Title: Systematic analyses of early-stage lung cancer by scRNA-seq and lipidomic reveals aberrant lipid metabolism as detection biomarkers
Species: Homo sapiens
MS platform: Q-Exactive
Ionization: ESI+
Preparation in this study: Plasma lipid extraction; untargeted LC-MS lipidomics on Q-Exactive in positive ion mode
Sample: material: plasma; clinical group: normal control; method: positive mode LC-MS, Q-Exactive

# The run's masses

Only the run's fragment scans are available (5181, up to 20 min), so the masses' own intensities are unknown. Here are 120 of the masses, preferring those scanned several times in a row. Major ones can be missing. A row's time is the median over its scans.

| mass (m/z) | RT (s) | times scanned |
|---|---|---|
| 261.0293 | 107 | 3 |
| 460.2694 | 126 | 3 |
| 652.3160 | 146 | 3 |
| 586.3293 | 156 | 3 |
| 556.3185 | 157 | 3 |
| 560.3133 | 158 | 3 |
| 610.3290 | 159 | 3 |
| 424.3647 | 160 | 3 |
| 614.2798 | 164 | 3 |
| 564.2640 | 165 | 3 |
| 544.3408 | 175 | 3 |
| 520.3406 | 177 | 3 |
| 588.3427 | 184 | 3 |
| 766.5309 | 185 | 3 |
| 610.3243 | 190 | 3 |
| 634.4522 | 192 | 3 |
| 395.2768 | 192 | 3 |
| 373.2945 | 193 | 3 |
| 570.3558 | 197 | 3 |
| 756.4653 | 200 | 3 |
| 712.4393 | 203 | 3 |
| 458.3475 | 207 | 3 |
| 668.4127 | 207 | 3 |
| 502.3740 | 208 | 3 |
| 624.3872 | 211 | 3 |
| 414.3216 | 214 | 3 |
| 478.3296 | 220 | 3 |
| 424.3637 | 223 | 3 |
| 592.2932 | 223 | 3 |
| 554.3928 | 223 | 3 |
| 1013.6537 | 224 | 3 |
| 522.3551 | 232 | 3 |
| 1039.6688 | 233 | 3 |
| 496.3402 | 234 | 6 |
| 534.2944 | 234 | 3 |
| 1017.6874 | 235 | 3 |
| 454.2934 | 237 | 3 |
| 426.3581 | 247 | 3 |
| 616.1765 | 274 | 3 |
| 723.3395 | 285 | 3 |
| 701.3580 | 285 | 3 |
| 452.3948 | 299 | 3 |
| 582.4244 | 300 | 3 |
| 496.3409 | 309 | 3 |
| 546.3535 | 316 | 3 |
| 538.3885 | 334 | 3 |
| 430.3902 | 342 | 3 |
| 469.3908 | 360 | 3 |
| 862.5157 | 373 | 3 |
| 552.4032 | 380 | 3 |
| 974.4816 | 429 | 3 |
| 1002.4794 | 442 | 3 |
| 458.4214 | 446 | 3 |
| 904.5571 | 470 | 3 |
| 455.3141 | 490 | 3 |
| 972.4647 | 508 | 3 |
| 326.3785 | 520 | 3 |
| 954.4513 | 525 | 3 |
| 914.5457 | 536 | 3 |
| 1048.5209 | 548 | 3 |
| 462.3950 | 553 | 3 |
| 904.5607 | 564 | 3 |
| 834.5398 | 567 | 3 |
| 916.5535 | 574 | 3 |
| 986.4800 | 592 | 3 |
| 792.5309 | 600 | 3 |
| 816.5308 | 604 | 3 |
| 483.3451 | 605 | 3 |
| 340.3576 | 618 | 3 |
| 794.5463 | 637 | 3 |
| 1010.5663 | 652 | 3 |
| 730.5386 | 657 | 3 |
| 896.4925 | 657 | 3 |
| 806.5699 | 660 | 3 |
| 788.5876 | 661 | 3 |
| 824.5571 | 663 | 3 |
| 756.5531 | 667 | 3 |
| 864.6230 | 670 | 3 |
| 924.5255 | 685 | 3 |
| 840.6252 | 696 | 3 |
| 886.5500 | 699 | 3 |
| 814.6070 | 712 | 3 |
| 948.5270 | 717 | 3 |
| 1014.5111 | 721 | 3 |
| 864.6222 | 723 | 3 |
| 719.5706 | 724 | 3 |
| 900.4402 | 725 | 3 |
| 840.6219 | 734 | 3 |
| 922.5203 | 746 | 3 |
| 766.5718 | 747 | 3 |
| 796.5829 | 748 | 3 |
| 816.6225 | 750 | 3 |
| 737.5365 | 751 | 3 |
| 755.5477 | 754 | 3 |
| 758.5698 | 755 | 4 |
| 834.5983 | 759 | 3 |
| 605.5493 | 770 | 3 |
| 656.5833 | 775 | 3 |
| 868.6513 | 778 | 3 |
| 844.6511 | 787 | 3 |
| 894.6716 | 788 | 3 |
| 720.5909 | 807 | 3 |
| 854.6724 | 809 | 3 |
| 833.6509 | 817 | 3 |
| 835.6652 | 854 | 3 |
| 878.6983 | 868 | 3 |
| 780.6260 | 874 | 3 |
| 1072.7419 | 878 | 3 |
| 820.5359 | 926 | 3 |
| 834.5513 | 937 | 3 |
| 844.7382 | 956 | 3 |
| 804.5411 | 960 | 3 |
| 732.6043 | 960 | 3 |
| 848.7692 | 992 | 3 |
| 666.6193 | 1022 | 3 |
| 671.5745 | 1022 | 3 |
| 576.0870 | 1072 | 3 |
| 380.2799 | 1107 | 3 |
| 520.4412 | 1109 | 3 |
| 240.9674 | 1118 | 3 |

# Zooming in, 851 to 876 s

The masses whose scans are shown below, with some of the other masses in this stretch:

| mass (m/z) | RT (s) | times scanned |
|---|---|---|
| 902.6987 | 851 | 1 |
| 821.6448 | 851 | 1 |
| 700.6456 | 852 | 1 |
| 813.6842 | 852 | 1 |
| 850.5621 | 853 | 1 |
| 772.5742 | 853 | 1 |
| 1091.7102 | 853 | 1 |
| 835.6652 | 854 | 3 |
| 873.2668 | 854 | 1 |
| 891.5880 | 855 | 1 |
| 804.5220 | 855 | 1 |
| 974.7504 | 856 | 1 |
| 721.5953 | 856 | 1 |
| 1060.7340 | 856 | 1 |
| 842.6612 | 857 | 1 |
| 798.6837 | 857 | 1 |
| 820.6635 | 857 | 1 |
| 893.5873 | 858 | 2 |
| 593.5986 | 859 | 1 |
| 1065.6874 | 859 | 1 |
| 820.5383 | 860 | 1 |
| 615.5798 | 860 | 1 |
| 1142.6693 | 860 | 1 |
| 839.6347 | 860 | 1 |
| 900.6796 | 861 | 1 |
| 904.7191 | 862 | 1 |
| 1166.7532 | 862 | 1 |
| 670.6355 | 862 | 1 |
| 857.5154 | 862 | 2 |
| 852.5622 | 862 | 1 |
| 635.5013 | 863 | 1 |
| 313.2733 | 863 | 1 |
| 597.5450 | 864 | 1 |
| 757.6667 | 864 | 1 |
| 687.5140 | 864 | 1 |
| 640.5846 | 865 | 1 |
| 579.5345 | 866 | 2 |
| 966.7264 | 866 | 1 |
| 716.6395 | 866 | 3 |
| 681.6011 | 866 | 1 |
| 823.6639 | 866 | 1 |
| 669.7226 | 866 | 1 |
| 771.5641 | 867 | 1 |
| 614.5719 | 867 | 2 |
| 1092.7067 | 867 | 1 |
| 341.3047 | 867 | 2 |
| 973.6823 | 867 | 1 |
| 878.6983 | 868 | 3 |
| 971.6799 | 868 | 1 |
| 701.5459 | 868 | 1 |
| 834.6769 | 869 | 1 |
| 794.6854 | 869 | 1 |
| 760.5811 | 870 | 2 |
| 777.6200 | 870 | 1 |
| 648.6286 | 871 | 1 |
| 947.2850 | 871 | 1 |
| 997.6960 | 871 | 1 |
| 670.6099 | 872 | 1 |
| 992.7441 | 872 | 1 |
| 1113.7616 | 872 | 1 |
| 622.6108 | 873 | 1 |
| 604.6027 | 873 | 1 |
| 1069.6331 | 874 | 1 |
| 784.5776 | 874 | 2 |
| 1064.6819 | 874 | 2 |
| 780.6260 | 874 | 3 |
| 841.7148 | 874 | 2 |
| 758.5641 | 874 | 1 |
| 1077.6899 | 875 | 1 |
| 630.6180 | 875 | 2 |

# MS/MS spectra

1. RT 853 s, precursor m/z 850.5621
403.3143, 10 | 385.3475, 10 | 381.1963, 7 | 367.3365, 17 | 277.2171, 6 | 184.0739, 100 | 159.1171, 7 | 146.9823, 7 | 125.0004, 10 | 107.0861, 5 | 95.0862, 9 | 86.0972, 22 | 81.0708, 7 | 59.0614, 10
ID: Ion formula probably C45H82NNaO10P+. This ion alone may not settle the call. Estimated probability 0.75.
Assigned peaks: 81.0708 C6H9+; 86.0972 C5H12N+; 95.0862 C7H11+; 107.0861 C8H11+; 146.9823 C2H5NaO4P+; 159.1171 C12H15+

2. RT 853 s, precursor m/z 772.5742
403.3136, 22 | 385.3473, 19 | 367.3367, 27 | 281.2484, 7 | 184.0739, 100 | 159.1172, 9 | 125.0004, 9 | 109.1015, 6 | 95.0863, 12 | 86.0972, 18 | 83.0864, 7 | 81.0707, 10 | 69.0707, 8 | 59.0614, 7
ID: By mass alone: 109.1015 C8H13+, 95.0863 C7H11+, 86.0972 C5H12N+, 83.0864 C6H11+, 81.0707 C6H9+, 69.0707 C5H9+, 59.0614 C2H7N2+. Formula: undetermined. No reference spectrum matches.

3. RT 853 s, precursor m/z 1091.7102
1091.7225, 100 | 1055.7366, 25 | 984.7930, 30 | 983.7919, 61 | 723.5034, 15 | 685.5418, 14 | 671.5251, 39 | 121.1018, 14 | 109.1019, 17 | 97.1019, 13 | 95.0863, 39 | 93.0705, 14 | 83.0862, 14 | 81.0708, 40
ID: Losses from the precursor: HCl to 1055.7366. By mass alone: 121.1018 C9H13+, 109.1019 C8H13+, 97.1019 C7H13+, 95.0863 C7H11+, 93.0705 C7H9+, 83.0862 C6H11+, 81.0708 C6H9+. Formula: undetermined. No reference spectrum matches.

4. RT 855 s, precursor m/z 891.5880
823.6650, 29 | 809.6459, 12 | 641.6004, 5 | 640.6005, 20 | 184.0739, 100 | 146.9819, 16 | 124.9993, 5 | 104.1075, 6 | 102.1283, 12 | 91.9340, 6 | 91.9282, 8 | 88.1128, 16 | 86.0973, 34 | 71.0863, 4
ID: By mass alone: 104.1075 C5H14NO+, 102.1283 C6H16N+, 88.1128 C5H14N+, 86.0973 C5H12N+. Formula: undetermined. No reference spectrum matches.

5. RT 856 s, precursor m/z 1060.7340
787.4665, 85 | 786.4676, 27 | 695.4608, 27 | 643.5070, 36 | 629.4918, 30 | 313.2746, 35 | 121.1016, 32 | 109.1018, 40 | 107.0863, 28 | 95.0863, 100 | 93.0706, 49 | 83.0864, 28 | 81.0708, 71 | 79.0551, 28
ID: By mass alone: 121.1016 C9H13+, 109.1018 C8H13+, 107.0863 C8H11+, 95.0863 C7H11+, 93.0706 C7H9+, 83.0864 C6H11+, 81.0708 C6H9+, 79.0551 C6H7+. Formula: undetermined. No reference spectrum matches.

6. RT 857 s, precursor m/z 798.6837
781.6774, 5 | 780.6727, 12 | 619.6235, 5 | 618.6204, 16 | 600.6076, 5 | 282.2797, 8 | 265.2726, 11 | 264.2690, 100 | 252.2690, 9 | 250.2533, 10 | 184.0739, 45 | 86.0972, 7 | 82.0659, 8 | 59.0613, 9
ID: Level 3: HexCer 18:1;O2/23:0 | C47H91NO8 | [M+H]+.
Assigned peaks: 82.0659 C5H8N+; 250.2533 C17H32N+; 252.2690 C17H34N+; 264.2690 C18H34N+; 282.2797 C18H36NO+; 600.6076 C41H78NO+; 618.6204 C41H80NO2+; 780.6727 C47H90NO7+ loss of H2O

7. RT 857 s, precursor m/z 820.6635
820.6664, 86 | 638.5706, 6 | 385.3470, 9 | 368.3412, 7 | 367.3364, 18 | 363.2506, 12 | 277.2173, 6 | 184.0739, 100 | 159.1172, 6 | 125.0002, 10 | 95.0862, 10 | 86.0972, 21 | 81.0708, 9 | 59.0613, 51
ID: Elutes with scan 6, and together they fit one molecule, C47H91NO8, as [M+H]+ there and [M+Na]+ here. From this scan alone: By mass alone: 95.0862 C7H11+, 86.0972 C5H12N+, 81.0708 C6H9+, 59.0613 C2H7N2+. Formula: undetermined. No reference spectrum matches.

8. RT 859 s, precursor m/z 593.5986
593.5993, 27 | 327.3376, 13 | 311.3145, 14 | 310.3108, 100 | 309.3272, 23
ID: [M+H]+ of C38H76N2O2; probably CCCCCCCCCCCCCCCCCC(=O)NCCNC(=O)CCCCCCCCCCCCCCCCC or a near isomer. Estimated probability 0.75. Class: Fatty Acyls.
Assigned peaks: 309.3272 C20H41N2+; 310.3108 C20H40NO+; 327.3376 C20H43N2O+; 593.5993 C38H77N2O2+ (precursor)

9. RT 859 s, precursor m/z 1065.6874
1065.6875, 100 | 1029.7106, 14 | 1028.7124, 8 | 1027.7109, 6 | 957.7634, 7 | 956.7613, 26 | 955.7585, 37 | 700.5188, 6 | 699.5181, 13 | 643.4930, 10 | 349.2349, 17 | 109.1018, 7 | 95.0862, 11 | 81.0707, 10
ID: Losses from the precursor: HCl to 1029.7106. By mass alone: 109.1018 C8H13+, 95.0862 C7H11+, 81.0707 C6H9+. Formula: undetermined. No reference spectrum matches.

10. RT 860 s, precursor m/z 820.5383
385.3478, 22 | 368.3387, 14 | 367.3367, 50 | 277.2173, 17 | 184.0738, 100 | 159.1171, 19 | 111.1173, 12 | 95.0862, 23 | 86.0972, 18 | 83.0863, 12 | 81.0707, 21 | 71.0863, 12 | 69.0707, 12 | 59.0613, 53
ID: By mass alone: 111.1173 C8H15+, 95.0862 C7H11+, 86.0972 C5H12N+, 83.0863 C6H11+, 81.0707 C6H9+, 71.0863 C5H11+, 69.0707 C5H9+, 59.0613 C2H7N2+. Formula: undetermined. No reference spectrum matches.

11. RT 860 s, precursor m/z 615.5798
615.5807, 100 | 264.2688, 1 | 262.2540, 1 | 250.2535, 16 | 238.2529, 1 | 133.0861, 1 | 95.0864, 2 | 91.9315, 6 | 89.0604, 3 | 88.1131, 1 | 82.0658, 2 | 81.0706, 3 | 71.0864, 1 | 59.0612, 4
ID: Appears at about the same time as scan 8, and together they fit one molecule, C38H76N2O2, as [M+H]+ there and [M+Na]+ here. Without that clue: Ion formula probably C37H76NO5+. What was isolated is the M+1 isotope of that ion. Estimated probability 0.63.

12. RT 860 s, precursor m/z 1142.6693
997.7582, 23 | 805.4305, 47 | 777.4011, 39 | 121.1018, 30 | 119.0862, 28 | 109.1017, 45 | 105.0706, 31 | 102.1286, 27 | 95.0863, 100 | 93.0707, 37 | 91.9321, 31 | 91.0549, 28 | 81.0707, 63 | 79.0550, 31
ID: By mass alone: 121.1018 C9H13+, 119.0862 C9H11+, 109.1017 C8H13+, 105.0706 C8H9+, 102.1286 C6H16N+, 95.0863 C7H11+, 93.0707 C7H9+, 91.0549 C7H7+, 81.0707 C6H9+, 79.0550 C6H7+. Formula: undetermined. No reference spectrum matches.

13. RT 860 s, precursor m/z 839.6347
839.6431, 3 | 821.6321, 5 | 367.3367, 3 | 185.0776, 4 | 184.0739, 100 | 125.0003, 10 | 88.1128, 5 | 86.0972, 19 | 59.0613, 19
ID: By mass alone: 88.1128 C5H14N+, 86.0972 C5H12N+, 59.0613 C2H7N2+. Formula: undetermined. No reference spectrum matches.

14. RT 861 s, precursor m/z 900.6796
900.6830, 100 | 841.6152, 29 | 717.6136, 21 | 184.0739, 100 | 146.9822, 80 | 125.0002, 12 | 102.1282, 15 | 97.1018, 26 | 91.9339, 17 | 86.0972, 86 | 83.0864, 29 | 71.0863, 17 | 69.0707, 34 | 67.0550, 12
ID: Losses from the precursor: C3H9N to 841.6152. By mass alone: 102.1282 C6H16N+, 97.1018 C7H13+, 86.0972 C5H12N+, 83.0864 C6H11+, 71.0863 C5H11+, 69.0707 C5H9+, 67.0550 C5H7+. Formula: undetermined. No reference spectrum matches.

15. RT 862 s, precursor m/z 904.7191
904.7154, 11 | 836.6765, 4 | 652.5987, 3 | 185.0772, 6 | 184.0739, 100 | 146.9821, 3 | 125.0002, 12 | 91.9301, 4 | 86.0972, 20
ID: C54H99NO7P+; most likely C54H98NO7P as [M+H]+. No structure assigned. Estimated probability 0.88.
Assigned peaks: 86.0972 C5H12N+; 125.0002 C2H6O4P+; 184.0739 C5H15NO4P+; 904.7154 C54H99NO7P+ (precursor)

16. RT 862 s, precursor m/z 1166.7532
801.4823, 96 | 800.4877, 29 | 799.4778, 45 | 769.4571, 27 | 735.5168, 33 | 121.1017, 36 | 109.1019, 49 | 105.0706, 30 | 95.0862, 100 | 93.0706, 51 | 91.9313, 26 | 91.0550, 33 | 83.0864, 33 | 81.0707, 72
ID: By mass alone: 121.1017 C9H13+, 109.1019 C8H13+, 105.0706 C8H9+, 95.0862 C7H11+, 93.0706 C7H9+, 91.0550 C7H7+, 83.0864 C6H11+, 81.0707 C6H9+. Formula: undetermined. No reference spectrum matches.

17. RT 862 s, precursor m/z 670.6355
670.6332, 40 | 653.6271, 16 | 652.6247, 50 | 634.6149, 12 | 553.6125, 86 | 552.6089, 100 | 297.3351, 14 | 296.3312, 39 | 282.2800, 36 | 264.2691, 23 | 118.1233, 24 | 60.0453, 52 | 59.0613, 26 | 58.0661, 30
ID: C41H84NO5+; most likely C41H83NO5 as [M+H]+. No structure assigned. Estimated probability 0.95.
Assigned peaks: 58.0661 C3H8N+; 60.0453 C2H6NO+; 118.1233 C6H16NO+; 264.2691 C18H34N+; 282.2800 C18H36NO+; 296.3312 C20H42N+; 552.6089 C37H78NO+; 634.6149 C41H80NO3+ loss of 2 H2O; 652.6247 C41H82NO4+ loss of H2O; 670.6332 C41H84NO5+ (precursor)

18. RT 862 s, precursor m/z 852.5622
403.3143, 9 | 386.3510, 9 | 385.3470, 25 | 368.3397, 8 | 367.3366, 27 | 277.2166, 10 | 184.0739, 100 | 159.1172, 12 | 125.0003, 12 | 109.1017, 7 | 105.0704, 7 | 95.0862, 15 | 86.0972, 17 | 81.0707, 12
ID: By mass alone: 109.1017 C8H13+, 105.0704 C8H9+, 95.0862 C7H11+, 86.0972 C5H12N+, 81.0707 C6H9+. Formula: undetermined. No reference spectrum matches.

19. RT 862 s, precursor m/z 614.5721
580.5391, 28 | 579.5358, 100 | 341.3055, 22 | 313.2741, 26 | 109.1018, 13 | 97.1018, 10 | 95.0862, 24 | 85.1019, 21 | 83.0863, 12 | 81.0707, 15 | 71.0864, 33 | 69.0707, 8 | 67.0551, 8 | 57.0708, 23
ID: DG 16:0_18:0, C37H72O5, [M+NH4]+; diacylglycerol by its class-specific fragments.
Assigned peaks: 57.0708 C4H9+; 67.0551 C5H7+; 69.0707 C5H9+; 71.0864 C5H11+; 81.0707 C6H9+; 83.0863 C6H11+; 85.1019 C6H13+; 95.0862 C7H11+; 97.1018 C7H13+; 109.1018 C8H13+; 313.2741 C19H37O3+; 341.3055 C21H41O3+; 579.5358 C37H71O4+ loss of H2O + NH3

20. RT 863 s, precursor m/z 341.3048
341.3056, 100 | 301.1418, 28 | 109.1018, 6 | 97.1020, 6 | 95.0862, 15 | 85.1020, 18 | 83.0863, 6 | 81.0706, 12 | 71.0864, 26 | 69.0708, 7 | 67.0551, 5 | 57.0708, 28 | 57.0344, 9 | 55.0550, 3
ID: Ion formula probably C21H41O3+. May be an in-source fragment. Estimated probability 0.79.
Assigned peaks: 55.0550 C4H7+; 57.0344 C3H5O+; 57.0708 C4H9+; 67.0551 C5H7+; 69.0708 C5H9+; 71.0864 C5H11+; 81.0706 C6H9+; 83.0863 C6H11+; 85.1020 C6H13+; 95.0862 C7H11+; 97.1020 C7H13+; 109.1018 C8H13+; 341.3056 C21H41O3+ (precursor)

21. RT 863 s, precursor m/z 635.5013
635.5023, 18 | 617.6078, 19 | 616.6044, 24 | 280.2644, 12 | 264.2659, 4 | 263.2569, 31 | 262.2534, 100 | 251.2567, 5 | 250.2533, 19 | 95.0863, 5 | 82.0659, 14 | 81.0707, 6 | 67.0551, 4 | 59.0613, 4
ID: Elutes with scan 19, and the two masses fit one molecule, C37H72O5, as [M+NH4]+ there and [M+K]+ here. The ion is then C37H72KO5+.

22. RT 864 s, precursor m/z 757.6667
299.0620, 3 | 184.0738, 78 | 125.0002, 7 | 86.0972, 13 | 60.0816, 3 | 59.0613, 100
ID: By mass alone: 86.0972 C5H12N+, 59.0613 C2H7N2+. Formula: undetermined. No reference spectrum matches.

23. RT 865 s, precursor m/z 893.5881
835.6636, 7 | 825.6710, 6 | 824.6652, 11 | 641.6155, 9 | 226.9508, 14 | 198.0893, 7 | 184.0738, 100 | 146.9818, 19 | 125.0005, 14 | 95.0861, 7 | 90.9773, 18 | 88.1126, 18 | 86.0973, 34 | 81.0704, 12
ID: By mass alone: 95.0861 C7H11+, 88.1126 C5H14N+, 86.0973 C5H12N+, 81.0704 C6H9+. Formula: undetermined. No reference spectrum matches.

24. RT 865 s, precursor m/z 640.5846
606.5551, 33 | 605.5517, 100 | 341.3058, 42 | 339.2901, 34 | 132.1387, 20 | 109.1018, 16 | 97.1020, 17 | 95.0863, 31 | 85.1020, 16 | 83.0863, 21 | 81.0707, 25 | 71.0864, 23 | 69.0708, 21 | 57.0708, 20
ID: Ion formula probably C39H78NO5+. Estimated probability 0.76. Class: Glycerolipids.
Assigned peaks: 57.0708 C4H9+; 69.0708 C5H9+; 71.0864 C5H11+; 81.0707 C6H9+; 83.0863 C6H11+; 85.1020 C6H13+; 95.0863 C7H11+; 97.1020 C7H13+; 109.1018 C8H13+; 339.2901 C21H39O3+; 341.3058 C21H41O3+; 605.5517 C39H73O4+ loss of H2O + NH3

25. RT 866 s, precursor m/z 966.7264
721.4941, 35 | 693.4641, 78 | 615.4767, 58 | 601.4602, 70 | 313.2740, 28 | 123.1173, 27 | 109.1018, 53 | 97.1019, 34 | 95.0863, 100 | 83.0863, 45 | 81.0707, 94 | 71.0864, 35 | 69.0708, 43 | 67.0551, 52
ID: By mass alone: 123.1173 C9H15+, 109.1018 C8H13+, 97.1019 C7H13+, 95.0863 C7H11+, 83.0863 C6H11+, 81.0707 C6H9+, 71.0864 C5H11+, 69.0708 C5H9+, 67.0551 C5H7+. Formula: undetermined. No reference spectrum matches.

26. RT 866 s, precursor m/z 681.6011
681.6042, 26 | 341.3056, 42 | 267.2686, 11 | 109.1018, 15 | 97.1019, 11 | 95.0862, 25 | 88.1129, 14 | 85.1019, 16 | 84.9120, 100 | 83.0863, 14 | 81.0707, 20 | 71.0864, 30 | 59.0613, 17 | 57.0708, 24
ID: Ion formula probably C42H81O6+. Estimated probability 0.75.
Assigned peaks: 57.0708 C4H9+; 71.0864 C5H11+; 81.0707 C6H9+; 83.0863 C6H11+; 85.1019 C6H13+; 95.0862 C7H11+; 97.1019 C7H13+; 109.1018 C8H13+; 267.2686 C18H35O+; 341.3056 C21H41O3+; 681.6042 C42H81O6+ (precursor)

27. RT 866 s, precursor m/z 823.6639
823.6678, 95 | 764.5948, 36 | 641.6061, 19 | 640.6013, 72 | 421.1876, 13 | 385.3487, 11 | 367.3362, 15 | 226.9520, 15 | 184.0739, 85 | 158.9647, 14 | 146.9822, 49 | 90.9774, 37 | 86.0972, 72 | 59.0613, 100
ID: Ion formula probably C46H93N2NaO6P+. Estimated probability 0.66.
Assigned peaks: 59.0613 C2H7N2+; 86.0972 C5H12N+; 764.5948 C43H84NNaO6P+ loss of C3H9N; 823.6678 C46H93N2NaO6P+ (precursor)

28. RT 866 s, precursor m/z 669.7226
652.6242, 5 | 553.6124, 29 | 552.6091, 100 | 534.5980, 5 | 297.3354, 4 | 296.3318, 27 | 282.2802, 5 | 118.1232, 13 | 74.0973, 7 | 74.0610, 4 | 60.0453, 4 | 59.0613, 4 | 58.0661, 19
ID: By mass alone: 118.1232 C6H16NO+, 74.0973 C4H12N+, 58.0661 C3H8N+. Formula: undetermined. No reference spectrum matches.

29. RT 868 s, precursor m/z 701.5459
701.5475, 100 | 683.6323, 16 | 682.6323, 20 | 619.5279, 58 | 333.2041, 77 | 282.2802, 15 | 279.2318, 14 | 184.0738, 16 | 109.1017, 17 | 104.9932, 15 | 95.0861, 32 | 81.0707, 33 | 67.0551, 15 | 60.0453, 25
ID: C45H74NaO4+; most likely C45H74O4 as [M+Na]+. No structure assigned. This ion alone may not settle the call. Estimated probability 0.79.
Assigned peaks: 67.0551 C5H7+; 81.0707 C6H9+; 95.0861 C7H11+; 109.1017 C8H13+; 333.2041 C18H30NaO4+; 701.5475 C45H74NaO4+ (precursor)

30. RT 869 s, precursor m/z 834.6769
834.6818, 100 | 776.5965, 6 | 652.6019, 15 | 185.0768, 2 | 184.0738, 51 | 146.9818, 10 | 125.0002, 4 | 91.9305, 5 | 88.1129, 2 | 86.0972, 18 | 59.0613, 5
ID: By mass alone: 86.0972 C5H12N+, 59.0613 C2H7N2+. Formula: undetermined. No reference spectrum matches.

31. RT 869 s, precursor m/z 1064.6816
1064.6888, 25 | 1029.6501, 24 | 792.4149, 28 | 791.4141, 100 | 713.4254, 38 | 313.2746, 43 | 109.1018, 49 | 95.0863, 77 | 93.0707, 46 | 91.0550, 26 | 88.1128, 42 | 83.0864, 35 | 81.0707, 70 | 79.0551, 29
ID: Losses from the precursor: H2O + NH3 to 1029.6501. By mass alone: 109.1018 C8H13+, 95.0863 C7H11+, 93.0707 C7H9+, 91.0550 C7H7+, 88.1128 C5H14N+, 83.0864 C6H11+, 81.0707 C6H9+, 79.0551 C6H7+. Formula: undetermined. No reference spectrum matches.

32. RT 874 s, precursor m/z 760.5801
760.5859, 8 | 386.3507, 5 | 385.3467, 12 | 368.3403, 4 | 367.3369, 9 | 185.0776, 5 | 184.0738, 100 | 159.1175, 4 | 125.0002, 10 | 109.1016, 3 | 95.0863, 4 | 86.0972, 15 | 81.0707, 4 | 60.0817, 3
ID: Tentatively the lipid PC 34:2 (C42H80NO8P, [M+H]+). What was isolated is the M+2 isotope of that ion. Estimated probability 0.53.

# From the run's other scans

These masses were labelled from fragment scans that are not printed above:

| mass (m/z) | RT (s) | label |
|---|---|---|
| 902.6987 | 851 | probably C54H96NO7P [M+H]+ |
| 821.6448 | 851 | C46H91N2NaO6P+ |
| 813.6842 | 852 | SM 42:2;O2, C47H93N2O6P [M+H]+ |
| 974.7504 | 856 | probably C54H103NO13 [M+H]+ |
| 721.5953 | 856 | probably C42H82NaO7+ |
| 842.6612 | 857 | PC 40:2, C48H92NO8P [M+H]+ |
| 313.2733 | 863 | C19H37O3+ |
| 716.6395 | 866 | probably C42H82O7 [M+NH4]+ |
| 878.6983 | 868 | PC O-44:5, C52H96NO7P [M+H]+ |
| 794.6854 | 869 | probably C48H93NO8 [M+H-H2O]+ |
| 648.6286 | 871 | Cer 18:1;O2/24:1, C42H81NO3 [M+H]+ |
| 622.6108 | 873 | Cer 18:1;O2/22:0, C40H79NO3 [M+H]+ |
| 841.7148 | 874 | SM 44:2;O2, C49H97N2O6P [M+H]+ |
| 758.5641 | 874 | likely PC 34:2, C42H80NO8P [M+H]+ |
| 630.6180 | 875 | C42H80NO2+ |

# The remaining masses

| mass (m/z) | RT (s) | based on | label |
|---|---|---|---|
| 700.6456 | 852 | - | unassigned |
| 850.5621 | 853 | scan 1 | tentatively C45H82NNaO10P+ |
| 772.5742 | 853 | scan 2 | unassigned |
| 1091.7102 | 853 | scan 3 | unassigned |
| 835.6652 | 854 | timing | probably [M+Na]+ of the molecule that gives 813.6842 (SM 42:2;O2) |
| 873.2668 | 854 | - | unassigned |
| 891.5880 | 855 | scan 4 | unassigned |
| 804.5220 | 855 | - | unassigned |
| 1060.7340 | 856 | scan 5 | unassigned |
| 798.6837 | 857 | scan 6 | HexCer 18:1;O2/23:0, C47H91NO8 [M+H]+ |
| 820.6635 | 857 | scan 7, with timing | probably [M+Na]+ of the molecule that gives 798.6837 (HexCer 18:1;O2/23:0) |
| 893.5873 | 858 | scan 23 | unassigned |
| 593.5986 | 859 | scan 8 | likely CCCCCCCCCCCCCCCCCC(=O)NCCNC(=O)CCCCCCCCCCCCCCCCC or an isomer, C38H76N2O2 [M+H]+, usually a lab contaminant |
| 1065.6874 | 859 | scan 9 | unassigned |
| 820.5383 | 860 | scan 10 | unassigned |
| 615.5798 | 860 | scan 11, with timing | probably [M+Na]+ of the molecule that gives 593.5986 (C38H76N2O2), usually a lab contaminant |
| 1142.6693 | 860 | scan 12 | unassigned |
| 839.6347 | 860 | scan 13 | unassigned |
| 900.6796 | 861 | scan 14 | unassigned |
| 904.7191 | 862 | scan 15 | probably C54H98NO7P [M+H]+ |
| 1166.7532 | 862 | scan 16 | unassigned |
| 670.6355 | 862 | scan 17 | probably C41H83NO5 [M+H]+ |
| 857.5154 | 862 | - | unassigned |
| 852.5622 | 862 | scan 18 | unassigned |
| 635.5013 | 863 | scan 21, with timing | probably [M+K]+ of the molecule that gives 614.5719 (DG 16:0_18:0) |
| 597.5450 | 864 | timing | probably [M+H]+ of the molecule that gives 614.5719 (DG 16:0_18:0) |
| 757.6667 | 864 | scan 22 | unassigned |
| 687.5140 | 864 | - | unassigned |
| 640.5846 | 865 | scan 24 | tentatively C39H78NO5+ |
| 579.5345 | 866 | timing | probably [M+H-H2O]+ of the molecule that gives 614.5719 (DG 16:0_18:0) |
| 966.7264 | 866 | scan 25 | unassigned |
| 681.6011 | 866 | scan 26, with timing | probably [M+H-H2O]+ of the molecule that gives 716.6395 (C42H82O7) |
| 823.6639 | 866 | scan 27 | tentatively C46H93N2NaO6P+ |
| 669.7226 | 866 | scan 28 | unassigned |
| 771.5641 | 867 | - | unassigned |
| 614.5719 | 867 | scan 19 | DG 16:0_18:0, C37H72O5 [M+NH4]+ |
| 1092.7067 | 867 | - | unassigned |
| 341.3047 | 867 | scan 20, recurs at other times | tentatively C21H41O3+ (perhaps background, or a peak's tail) |
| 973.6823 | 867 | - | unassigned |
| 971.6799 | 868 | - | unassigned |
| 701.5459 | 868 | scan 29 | probably C45H74O4 [M+Na]+ |
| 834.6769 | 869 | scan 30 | unassigned |
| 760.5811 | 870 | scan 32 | perhaps an isotope peak of C42H81NO8P+ |
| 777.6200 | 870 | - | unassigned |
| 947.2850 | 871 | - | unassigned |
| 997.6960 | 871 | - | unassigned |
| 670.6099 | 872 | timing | probably [M+Na]+ of the molecule that gives 648.6286 (Cer 18:1;O2/24:1) |
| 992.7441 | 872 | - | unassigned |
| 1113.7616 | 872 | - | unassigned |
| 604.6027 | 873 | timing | probably [M+H-H2O]+ of the molecule that gives 622.6108 (Cer 18:1;O2/22:0) |
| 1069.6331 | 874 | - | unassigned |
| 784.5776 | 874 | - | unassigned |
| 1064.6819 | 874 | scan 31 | unassigned |
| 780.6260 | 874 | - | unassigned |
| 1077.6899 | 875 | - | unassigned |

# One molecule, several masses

- At 852 s, 2 masses probably come from one molecule, SM 42:2;O2 (C47H93N2O6P): 813.6842 [M+H]+ and 835.6652 [M+Na]+.
- At 857 s, 2 masses probably come from one molecule, HexCer 18:1;O2/23:0 (C47H91NO8): 798.6837 [M+H]+ and 820.6635 [M+Na]+.
- At 859 s, 2 masses probably come from one molecule, likely CCCCCCCCCCCCCCCCCC(=O)NCCNC(=O)CCCCCCCCCCCCCCCCC or an isomer (C38H76N2O2), usually a lab contaminant: 593.5986 [M+H]+ and 615.5798 [M+Na]+.
- At 866 s, 2 masses probably come from one molecule, C42H82O7: 716.6395 [M+NH4]+ and 681.6011 [M+H-H2O]+.
- At 867 s, 4 masses probably come from one molecule, DG 16:0_18:0 (C37H72O5): 614.5719 [M+NH4]+, 597.5450 [M+H]+, 635.5013 [M+K]+ and 579.5345 [M+H-H2O]+.
- At 871 s, 2 masses probably come from one molecule, Cer 18:1;O2/24:1 (C42H81NO3): 648.6286 [M+H]+ and 670.6099 [M+Na]+.
- At 873 s, 2 masses probably come from one molecule, Cer 18:1;O2/22:0 (C40H79NO3): 622.6108 [M+H]+ and 604.6027 [M+H-H2O]+.